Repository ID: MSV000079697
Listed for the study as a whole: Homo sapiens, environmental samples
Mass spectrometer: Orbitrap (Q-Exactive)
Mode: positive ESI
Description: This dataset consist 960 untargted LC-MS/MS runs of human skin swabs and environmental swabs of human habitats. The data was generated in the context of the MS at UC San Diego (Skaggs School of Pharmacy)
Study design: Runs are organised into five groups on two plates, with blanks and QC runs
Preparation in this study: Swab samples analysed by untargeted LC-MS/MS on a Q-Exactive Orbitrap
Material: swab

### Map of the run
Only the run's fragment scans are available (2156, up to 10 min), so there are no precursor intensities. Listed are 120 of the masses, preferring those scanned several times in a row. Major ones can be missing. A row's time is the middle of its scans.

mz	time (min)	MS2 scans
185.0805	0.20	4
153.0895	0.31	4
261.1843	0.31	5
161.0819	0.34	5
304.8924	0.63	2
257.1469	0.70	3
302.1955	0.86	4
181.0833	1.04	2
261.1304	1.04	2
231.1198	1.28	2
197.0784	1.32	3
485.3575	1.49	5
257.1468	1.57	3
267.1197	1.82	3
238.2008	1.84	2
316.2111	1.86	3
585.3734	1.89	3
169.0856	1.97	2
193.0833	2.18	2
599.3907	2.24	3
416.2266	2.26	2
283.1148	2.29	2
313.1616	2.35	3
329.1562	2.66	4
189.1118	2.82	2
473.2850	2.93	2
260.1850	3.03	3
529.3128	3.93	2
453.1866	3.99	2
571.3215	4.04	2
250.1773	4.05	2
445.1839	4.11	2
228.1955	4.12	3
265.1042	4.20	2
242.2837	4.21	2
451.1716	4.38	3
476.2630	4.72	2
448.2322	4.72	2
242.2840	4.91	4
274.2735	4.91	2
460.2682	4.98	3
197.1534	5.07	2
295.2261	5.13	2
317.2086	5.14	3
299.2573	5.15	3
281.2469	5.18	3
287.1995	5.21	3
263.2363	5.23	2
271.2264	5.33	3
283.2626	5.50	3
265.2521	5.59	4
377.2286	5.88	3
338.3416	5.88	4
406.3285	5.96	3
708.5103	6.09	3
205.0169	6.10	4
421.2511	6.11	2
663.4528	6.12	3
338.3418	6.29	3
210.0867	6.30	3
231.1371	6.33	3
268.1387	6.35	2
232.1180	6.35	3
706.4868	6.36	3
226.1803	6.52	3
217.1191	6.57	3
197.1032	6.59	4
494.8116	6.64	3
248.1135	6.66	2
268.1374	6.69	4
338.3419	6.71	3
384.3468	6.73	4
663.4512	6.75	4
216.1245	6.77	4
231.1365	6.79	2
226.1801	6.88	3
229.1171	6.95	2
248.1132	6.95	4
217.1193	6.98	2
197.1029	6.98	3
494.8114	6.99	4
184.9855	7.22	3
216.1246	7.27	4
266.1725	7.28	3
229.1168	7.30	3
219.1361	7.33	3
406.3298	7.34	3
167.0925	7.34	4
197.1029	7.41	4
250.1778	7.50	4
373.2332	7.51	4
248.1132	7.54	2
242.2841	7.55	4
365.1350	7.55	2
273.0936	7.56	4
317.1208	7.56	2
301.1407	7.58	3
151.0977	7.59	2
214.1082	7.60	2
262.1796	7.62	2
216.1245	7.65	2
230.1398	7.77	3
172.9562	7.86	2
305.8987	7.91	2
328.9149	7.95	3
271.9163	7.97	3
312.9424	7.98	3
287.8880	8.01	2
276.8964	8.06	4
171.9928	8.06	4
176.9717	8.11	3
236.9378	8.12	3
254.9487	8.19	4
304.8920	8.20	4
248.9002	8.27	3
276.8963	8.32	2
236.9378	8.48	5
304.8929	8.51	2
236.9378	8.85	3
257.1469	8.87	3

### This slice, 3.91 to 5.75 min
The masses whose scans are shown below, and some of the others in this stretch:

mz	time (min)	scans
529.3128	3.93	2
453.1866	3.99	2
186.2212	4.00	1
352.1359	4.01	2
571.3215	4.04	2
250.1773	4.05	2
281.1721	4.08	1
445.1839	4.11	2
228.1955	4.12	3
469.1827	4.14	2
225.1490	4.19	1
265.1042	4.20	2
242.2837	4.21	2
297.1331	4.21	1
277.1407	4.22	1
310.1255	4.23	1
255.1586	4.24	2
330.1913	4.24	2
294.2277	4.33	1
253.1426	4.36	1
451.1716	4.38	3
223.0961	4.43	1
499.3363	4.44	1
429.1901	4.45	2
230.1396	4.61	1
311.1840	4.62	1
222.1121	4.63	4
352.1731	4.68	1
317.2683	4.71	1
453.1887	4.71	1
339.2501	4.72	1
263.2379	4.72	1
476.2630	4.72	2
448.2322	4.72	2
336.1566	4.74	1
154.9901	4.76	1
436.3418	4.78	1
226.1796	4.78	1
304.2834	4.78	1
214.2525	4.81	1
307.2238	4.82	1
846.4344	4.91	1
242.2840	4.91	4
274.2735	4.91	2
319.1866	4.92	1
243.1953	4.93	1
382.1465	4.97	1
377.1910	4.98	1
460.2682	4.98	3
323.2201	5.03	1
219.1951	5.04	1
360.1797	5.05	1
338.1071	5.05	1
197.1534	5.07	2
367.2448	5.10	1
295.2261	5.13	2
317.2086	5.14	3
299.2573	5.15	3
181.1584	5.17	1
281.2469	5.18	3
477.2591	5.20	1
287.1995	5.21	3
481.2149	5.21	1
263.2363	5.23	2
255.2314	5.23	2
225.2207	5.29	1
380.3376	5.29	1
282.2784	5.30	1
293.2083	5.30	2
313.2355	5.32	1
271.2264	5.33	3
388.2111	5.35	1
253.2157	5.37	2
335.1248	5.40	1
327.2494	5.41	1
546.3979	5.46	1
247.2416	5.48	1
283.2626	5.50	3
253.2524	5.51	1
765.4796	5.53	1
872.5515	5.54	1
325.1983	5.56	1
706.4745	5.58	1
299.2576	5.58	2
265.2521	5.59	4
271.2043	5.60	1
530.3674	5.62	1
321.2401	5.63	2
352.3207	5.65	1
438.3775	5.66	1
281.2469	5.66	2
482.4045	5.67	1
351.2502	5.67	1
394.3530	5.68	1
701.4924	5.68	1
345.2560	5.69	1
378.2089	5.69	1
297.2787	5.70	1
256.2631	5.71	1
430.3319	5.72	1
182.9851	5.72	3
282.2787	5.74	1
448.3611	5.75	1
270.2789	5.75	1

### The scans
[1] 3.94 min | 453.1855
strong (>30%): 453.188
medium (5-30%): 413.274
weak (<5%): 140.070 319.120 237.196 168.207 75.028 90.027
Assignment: Ion formula probably C24H30NaO7+. Another ion of the same compound would help confirm this.

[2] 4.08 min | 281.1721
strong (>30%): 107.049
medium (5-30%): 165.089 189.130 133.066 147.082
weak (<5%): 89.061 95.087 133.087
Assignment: Ion formula probably C14H26NaO4+. The call may need more than this one scan. (p = 0.57).
Peaks:
- 107.049 C7H7O+
- 165.089 C8H14NaO2+ (loss of C6H12O2)

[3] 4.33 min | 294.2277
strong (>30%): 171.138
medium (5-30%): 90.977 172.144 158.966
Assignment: Ion formula C14H32NO5+; adduct and structure open. Some main peaks are unassigned, so the spectrum may be mixed.

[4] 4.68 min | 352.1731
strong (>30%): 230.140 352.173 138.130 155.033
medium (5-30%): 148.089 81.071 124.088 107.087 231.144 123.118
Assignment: Likely formula C16H27NO6 ([M+Na]+, ion C16H27NNaO6+). Another ion of the same compound would help confirm this. (p = 0.89).
Peaks:
- 107.087 C8H11+
- 148.089 C10H12O+•
- 155.033 C7H7O4+ (loss of C9H20NNaO2)
- 230.140 C11H20NO4+ (loss of C5H7NaO2)
- 352.173 C16H27NNaO6+ precursor

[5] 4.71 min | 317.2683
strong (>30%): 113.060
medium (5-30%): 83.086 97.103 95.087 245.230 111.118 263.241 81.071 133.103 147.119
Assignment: Ion formula probably C18H37O4+. Another ion of the same compound would help confirm this.

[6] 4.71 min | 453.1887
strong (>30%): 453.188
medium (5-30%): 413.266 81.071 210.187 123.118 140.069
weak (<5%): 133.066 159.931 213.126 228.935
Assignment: Ion formula probably C24H30NaO7+. Another ion of the same compound would help confirm this.

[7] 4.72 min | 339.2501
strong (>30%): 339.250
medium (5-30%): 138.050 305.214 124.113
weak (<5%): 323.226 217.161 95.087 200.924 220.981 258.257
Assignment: Ion formula C18H36NaO4+; adduct and structure open. A better scan would help confirm this.

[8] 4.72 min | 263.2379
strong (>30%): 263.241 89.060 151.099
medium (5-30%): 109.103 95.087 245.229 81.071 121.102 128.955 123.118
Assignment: Neutral losses: H2O to 245.229. Formula: undetermined. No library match.

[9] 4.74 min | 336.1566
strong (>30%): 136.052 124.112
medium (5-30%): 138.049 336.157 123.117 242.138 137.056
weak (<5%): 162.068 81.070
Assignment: Ion formula probably C15H27ClNO5+. (p = 0.50).
Peaks:
- 123.117 C9H15+
- 124.112 C8H14N+
- 136.052 C5H11ClNO+
- 336.157 C15H27ClNO5+ precursor
Possible structures for C15H26ClNO5 [M+H]+ (probability):
- 0.15 CC1(C)CC(OC(=O)CCC(=O)O)CC(C)(C)N1OCCCl (in silico)
- 0.85 not listed

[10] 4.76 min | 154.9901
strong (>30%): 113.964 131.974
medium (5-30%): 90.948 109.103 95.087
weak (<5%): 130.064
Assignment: Probably not a sample metabolite as such: iron adduct ion, FeC4H7N2O+. (p = 0.92)

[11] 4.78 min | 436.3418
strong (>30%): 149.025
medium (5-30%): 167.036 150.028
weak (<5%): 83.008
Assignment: Ion formula C26H46NO4+; adduct and structure open. A better scan would help confirm this.

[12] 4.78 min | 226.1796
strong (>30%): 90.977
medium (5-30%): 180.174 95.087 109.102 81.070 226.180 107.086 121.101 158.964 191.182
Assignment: Ion formula probably C13H24NO2+. Some main peaks are unassigned, so the spectrum may be mixed.

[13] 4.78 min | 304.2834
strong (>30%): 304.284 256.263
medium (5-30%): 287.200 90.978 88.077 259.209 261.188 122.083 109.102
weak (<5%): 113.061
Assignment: Ion formula C17H38NO3+; adduct and structure open. A better scan would help confirm this.

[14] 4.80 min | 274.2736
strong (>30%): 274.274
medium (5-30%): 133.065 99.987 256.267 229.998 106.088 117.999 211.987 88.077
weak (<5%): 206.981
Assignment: Ion formula C16H36NO2+; adduct and structure open.

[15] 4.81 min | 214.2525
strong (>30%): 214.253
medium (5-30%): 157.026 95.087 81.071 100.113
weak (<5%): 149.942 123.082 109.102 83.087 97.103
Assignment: Ion formula probably C14H32N+.

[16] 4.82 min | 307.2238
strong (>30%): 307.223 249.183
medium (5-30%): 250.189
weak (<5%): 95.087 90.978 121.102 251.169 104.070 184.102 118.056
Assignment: Ion formula probably C17H32NaO3+. (p = 0.55).
Peaks:
- 95.087 C7H11+
- 121.102 C9H13+
- 249.183 C14H26NaO2+ (loss of C3H6O)
- 307.223 C17H32NaO3+ precursor

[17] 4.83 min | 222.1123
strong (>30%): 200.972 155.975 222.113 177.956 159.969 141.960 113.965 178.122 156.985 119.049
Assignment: Ion formula probably C12H16NO3+. A better scan would help confirm this. Some main peaks are unassigned, so the spectrum may be mixed.

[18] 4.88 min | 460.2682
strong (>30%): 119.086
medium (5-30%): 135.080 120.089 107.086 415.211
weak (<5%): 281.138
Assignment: Ion formula probably C26H38NO6+. A better scan would help confirm this. (p = 0.86).
Peaks:
- 107.086 C8H11+
- 119.086 C9H11+
- 135.080 C9H11O+

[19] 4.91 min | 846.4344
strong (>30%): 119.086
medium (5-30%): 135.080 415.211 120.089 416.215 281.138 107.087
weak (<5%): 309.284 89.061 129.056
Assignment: Small ions: 135.080 C9H11O+, 119.086 C9H11+. Formula: undetermined. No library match.

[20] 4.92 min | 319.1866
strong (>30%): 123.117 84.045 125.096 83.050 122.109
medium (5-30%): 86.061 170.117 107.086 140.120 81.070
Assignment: Ion formula probably C14H27N2O6+. Another ion of the same compound would help confirm this. (p = 0.74).
Peaks:
- 81.070 C6H9+
- 83.050 C5H7O+
- 84.045 C4H6NO+
- 86.061 C4H8NO+
- 107.086 C8H11+
- 123.117 C9H15+ (loss of C5H12N2O6)
- 125.096 C8H13O+ (loss of C6H14N2O5)
- 170.117 C9H16NO2+ (loss of C5H11NO4)

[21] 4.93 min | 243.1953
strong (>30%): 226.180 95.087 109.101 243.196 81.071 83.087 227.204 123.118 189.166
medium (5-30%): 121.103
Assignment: Likely formula C14H26O3 ([M+H]+, ion C14H27O3+).

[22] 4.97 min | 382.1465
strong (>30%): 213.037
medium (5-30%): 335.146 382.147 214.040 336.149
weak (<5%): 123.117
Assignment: Ion formula probably C16H25NNaO8+. (p = 0.64).
Peaks:
- 123.117 C9H15+
- 213.037 C7H10NaO6+ (loss of C9H15NO2)
- 382.147 C16H25NNaO8+ precursor

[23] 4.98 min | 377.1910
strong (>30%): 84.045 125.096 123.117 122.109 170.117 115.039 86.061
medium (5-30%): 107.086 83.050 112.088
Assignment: Ion formula probably C16H29N2O8+. The call may need more than this one scan. (p = 0.55).
Peaks:
- 83.050 C5H7O+
- 84.045 C4H6NO+
- 86.061 C4H8NO+
- 107.086 C8H11+
- 115.039 C5H7O3+
- 123.117 C9H15+
- 125.096 C8H13O+
- 170.117 C9H16NO2+

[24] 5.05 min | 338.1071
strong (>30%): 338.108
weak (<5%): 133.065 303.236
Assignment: Ion formula probably C18H18NaO5+. What was isolated is the M+1 isotope of that ion. (p = 0.73)

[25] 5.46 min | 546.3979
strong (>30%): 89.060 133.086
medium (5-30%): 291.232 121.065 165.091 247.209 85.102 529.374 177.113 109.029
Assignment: [M+NH4]+ of C29H52O8; a weak lead is CCCCCCCCCc1ccc(OCCOCCOCCOCCOCCOCCOCCO)cc1 or something close to it. (p = 0.52). Class: Benzene and substituted derivatives.
Peaks:
- 85.102 C6H13+
- 109.029 C6H5O2+
- 121.065 C8H9O+
- 165.091 C10H13O2+
- 291.232 C19H31O2+
- 529.374 C29H53O8+ (loss of NH3)
Possible structures for C29H52O8 [M+NH4]+ (probability):
- 0.22 CCCCCCCCCc1ccc(OCCOCCOCCOCCOCCOCCOCCO)cc1
- 0.18 CCCCCCC(C)(C)c1ccc(OCCOCCOCCOCCOCCOCCOCCO)cc1
- 0.60 not listed

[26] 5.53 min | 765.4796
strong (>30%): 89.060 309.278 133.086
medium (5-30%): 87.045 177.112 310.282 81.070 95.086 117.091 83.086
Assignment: Small ions: 133.086 C6H13O3+, 117.091 C6H13O2+, 95.086 C7H11+, 89.060 C4H9O2+, 87.045 C4H7O2+, 83.086 C6H11+, 81.070 C6H9+. Formula: undetermined. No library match.

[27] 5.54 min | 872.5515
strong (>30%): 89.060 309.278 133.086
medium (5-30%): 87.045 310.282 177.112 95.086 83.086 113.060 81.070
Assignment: Small ions: 133.086 C6H13O3+, 113.060 C6H9O2+, 95.086 C7H11+, 89.060 C4H9O2+, 87.045 C4H7O2+, 83.086 C6H11+, 81.070 C6H9+. Formula: undetermined. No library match.

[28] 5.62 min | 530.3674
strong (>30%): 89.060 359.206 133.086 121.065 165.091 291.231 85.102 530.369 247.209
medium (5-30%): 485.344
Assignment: Small ions: 133.086 C6H13O3+, 121.065 C8H9O+, 89.060 C4H9O2+, 85.102 C6H13+. Formula: undetermined. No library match.

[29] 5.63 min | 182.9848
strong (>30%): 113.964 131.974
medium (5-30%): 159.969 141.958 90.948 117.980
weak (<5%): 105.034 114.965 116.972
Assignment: Reads as inorganic or metal-containing ion. (p = 0.80)

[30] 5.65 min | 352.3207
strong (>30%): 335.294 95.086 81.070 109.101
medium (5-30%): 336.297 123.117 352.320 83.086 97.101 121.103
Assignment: Ion formula C22H42NO2+; adduct and structure open. (p = 1.00).
Peaks:
- 81.070 C6H9+
- 83.086 C6H11+
- 95.086 C7H11+
- 97.101 C7H13+
- 109.101 C8H13+
- 123.117 C9H15+
- 352.320 C22H42NO2+ precursor

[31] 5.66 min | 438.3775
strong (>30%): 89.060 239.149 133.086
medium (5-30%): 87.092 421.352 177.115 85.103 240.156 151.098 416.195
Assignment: Likely formula C23H48O6 ([M+NH4]+, ion C23H52NO6+). (p = 0.88). Class: Organooxygen compounds.
Peaks:
- 239.149 C10H23O6+ (loss of C13H29N)
- 421.352 C23H49O6+ (loss of NH3)
Possible structures for C23H48O6 [M+NH4]+ (probability):
- 0.13 2-[2-[2-[2-(2-tridecoxyethoxy)ethoxy]ethoxy]ethoxy]ethanol, CCCCCCCCCCCCCOCCOCCOCCOCCOCCO
- 0.08 CCCCCCCCCCCC(C)OCCOCCOCCOCCOCCO (in silico)
- 0.03 CCCCCCCC(CCCCC)OCCOCCOCCOCCOCCO
- 0.76 not listed

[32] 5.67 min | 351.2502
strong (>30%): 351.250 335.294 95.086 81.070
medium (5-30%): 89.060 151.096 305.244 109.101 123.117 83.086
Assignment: Likely formula C19H36O4 ([M+Na]+, ion C19H36NaO4+). (p = 0.85).
Peaks:
- 81.070 C6H9+
- 83.086 C6H11+
- 95.086 C7H11+
- 109.101 C8H13+
- 123.117 C9H15+
- 151.096 C6H15O4+
- 351.250 C19H36NaO4+ precursor

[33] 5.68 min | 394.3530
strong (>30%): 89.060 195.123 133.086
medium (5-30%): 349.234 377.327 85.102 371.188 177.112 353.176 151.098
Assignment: [M+NH4]+ of C21H44O5; a weak lead is 2-[2-[2-(2-tridecoxyethoxy)ethoxy]ethoxy]ethanol, CCCCCCCCCCCCCOCCOCCOCCOCCO or something close to it. (p = 0.57). Class: Organooxygen compounds. A better scan would help confirm this.
Peaks:
- 85.102 C6H13+
- 195.123 C8H19O5+ (loss of C13H29N)
- 377.327 C21H45O5+ (loss of NH3)

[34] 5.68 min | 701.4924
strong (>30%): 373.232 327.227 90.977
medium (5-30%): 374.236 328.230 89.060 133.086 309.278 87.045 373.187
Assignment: Small ions: 133.086 C6H13O3+, 89.060 C4H9O2+, 87.045 C4H7O2+. Formula: undetermined. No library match.

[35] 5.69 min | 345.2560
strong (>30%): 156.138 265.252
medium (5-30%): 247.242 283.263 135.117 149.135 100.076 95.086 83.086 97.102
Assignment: Small ions: 156.138 C9H18NO+, 135.117 C10H15+, 100.076 C5H10NO+, 97.102 C7H13+, 95.086 C7H11+, 83.086 C6H11+. Formula: undetermined. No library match.

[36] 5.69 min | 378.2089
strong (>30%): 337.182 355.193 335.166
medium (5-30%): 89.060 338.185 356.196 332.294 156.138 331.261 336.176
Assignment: Small ions: 156.138 C9H18NO+, 89.060 C4H9O2+. Formula: undetermined. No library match.

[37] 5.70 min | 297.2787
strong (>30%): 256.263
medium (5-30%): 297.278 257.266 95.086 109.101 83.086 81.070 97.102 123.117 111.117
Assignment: Likely formula C19H36O2 ([M+H]+, ion C19H37O2+). Some main peaks are unassigned, so the spectrum may be mixed.

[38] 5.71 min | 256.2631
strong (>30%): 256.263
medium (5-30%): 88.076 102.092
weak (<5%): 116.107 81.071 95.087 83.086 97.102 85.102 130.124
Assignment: Likely Palmitamide, CCCCCCCCCCCCCCCC(N)=O or a close isomer (C16H33NO, [M+H]+). (p = 0.77). Class: Fatty Acyls.
Peaks:
- 81.071 C6H9+
- 83.086 C6H11+ (loss of C10H23NO)
- 88.076 C4H10NO+ (loss of C12H24)
- 97.102 C7H13+ (loss of C9H21NO)
- 102.092 C5H12NO+ (loss of C11H22)
- 116.107 C6H14NO+ (loss of C10H20)
- 130.124 C7H16NO+ (loss of C9H18)
- 256.263 C16H34NO+ precursor

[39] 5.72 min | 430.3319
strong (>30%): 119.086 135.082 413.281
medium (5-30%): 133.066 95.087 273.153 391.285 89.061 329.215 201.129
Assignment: Ion formula probably C27H44NO3+. A better scan would help confirm this. (p = 0.82).
Peaks:
- 95.087 C7H11+
- 119.086 C9H11+

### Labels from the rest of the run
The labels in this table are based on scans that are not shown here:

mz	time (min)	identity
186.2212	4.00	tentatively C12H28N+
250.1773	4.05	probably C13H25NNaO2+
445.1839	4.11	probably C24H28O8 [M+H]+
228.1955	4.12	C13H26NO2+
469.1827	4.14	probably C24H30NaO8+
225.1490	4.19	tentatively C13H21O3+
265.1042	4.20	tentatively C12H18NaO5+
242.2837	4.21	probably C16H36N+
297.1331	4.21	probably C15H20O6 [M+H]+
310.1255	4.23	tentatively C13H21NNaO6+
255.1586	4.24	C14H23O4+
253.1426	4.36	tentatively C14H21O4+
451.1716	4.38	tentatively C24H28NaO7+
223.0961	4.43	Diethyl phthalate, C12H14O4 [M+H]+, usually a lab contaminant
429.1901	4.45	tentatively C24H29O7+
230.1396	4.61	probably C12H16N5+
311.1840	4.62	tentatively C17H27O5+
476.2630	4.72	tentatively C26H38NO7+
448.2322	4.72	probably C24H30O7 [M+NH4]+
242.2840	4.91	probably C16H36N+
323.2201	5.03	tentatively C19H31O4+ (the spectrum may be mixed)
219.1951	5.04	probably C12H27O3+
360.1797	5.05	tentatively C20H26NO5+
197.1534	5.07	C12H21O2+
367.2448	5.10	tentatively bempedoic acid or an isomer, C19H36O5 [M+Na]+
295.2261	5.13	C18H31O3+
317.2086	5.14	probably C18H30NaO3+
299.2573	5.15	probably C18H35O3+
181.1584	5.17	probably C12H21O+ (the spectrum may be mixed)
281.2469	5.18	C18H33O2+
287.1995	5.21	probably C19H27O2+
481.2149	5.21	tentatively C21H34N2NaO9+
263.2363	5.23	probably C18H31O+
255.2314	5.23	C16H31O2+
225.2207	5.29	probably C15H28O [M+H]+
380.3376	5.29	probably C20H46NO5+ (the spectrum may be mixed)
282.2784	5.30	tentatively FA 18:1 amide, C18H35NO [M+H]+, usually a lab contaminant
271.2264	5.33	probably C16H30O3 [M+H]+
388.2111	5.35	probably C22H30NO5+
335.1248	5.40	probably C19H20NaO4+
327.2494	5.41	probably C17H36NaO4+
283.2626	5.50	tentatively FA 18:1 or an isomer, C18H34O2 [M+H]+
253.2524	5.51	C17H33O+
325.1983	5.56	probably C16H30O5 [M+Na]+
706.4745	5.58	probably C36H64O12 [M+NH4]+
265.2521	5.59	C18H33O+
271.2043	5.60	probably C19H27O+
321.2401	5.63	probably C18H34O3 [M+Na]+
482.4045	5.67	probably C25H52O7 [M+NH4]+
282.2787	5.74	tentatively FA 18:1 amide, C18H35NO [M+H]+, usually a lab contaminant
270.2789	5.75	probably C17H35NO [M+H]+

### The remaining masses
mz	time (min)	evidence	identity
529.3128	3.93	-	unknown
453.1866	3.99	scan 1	tentatively C24H30NaO7+
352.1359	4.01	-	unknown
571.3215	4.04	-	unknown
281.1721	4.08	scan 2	tentatively C14H26NaO4+
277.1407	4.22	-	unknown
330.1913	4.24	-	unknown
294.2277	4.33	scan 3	probably C14H32NO5+ (the spectrum may be mixed)
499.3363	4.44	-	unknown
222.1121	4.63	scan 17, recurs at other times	tentatively C12H16NO3+ (the spectrum may be mixed) (perhaps background, or a peak's tail)
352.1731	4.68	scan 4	probably C16H27NO6 [M+Na]+
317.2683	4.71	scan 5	tentatively C18H37O4+
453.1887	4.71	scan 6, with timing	probably [M+Na]+ of the molecule that gives 448.2322 (C24H30O7)
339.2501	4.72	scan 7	probably C18H36NaO4+
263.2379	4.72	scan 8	unknown
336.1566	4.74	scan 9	tentatively C15H27ClNO5+
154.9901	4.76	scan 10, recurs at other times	probably an iron adduct ion (perhaps background, or a peak's tail)
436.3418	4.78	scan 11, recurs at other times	probably C26H46NO4+ (perhaps background, or a peak's tail)
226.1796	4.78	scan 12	tentatively C13H24NO2+ (the spectrum may be mixed)
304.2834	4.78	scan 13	probably C17H38NO3+
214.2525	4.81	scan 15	tentatively C14H32N+
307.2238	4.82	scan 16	tentatively C17H32NaO3+
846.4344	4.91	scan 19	unknown
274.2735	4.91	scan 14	probably C16H36NO2+
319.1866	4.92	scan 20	tentatively C14H27N2O6+
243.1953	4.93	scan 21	probably C14H26O3 [M+H]+
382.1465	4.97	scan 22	tentatively C16H25NNaO8+
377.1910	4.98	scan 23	tentatively C16H29N2O8+
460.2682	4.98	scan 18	tentatively C26H38NO6+
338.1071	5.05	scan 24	perhaps an isotope peak of C18H18NaO5+
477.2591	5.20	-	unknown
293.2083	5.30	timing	probably [M+Na]+ of the molecule that gives 271.2264 (C16H30O3)
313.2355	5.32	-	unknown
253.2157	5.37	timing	probably [M+H-H2O]+ of the molecule that gives 271.2264 (C16H30O3)
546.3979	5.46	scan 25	tentatively CCCCCCCCCc1ccc(OCCOCCOCCOCCOCCOCCOCCO)cc1 or an isomer, C29H52O8 [M+NH4]+, usually a lab contaminant
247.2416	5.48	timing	probably [M+H-2H2O]+ of the molecule that gives 283.2626 (tentatively FA 18:1 or an isomer)
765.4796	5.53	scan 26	unknown
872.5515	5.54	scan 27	unknown
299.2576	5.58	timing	probably [M+H]+ of the molecule that gives 321.2401 (C18H34O3)
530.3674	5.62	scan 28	unknown
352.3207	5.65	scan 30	C22H42NO2+
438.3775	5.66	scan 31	probably C23H48O6 [M+NH4]+
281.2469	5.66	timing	probably [M+H-H2O]+ of the molecule that gives 321.2401 (C18H34O3)
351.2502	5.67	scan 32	probably C19H36O4 [M+Na]+
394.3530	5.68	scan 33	tentatively 2-[2-[2-(2-tridecoxyethoxy)ethoxy]ethoxy]ethanol or an isomer, C21H44O5 [M+NH4]+, usually a lab contaminant
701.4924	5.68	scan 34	unknown
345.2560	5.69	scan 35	unknown
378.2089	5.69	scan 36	unknown
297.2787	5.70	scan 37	probably C19H36O2 [M+H]+ (the spectrum may be mixed)
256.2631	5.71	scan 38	likely Palmitamide or an isomer, C16H33NO [M+H]+, usually a lab contaminant
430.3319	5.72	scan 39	tentatively C27H44NO3+
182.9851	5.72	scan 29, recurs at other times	probably an inorganic or metal-containing ion (perhaps background, or a peak's tail)
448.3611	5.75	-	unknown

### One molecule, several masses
- At 4.72 min, 2 masses probably come from one molecule, C24H30O7: 448.2322 [M+NH4]+ and 453.1887 [M+Na]+.
- At 5.33 min, 3 masses probably come from one molecule, C16H30O3: 271.2264 [M+H]+, 293.2083 [M+Na]+ and 253.2157 [M+H-H2O]+.
- At 5.50 min, 2 masses probably come from one molecule, tentatively FA 18:1 or an isomer (C18H34O2): 283.2626 [M+H]+ and 247.2416 [M+H-2H2O]+.
- At 5.63 min, 3 masses probably come from one molecule, C18H34O3: 321.2401 [M+Na]+, 299.2576 [M+H]+ and 281.2469 [M+H-H2O]+.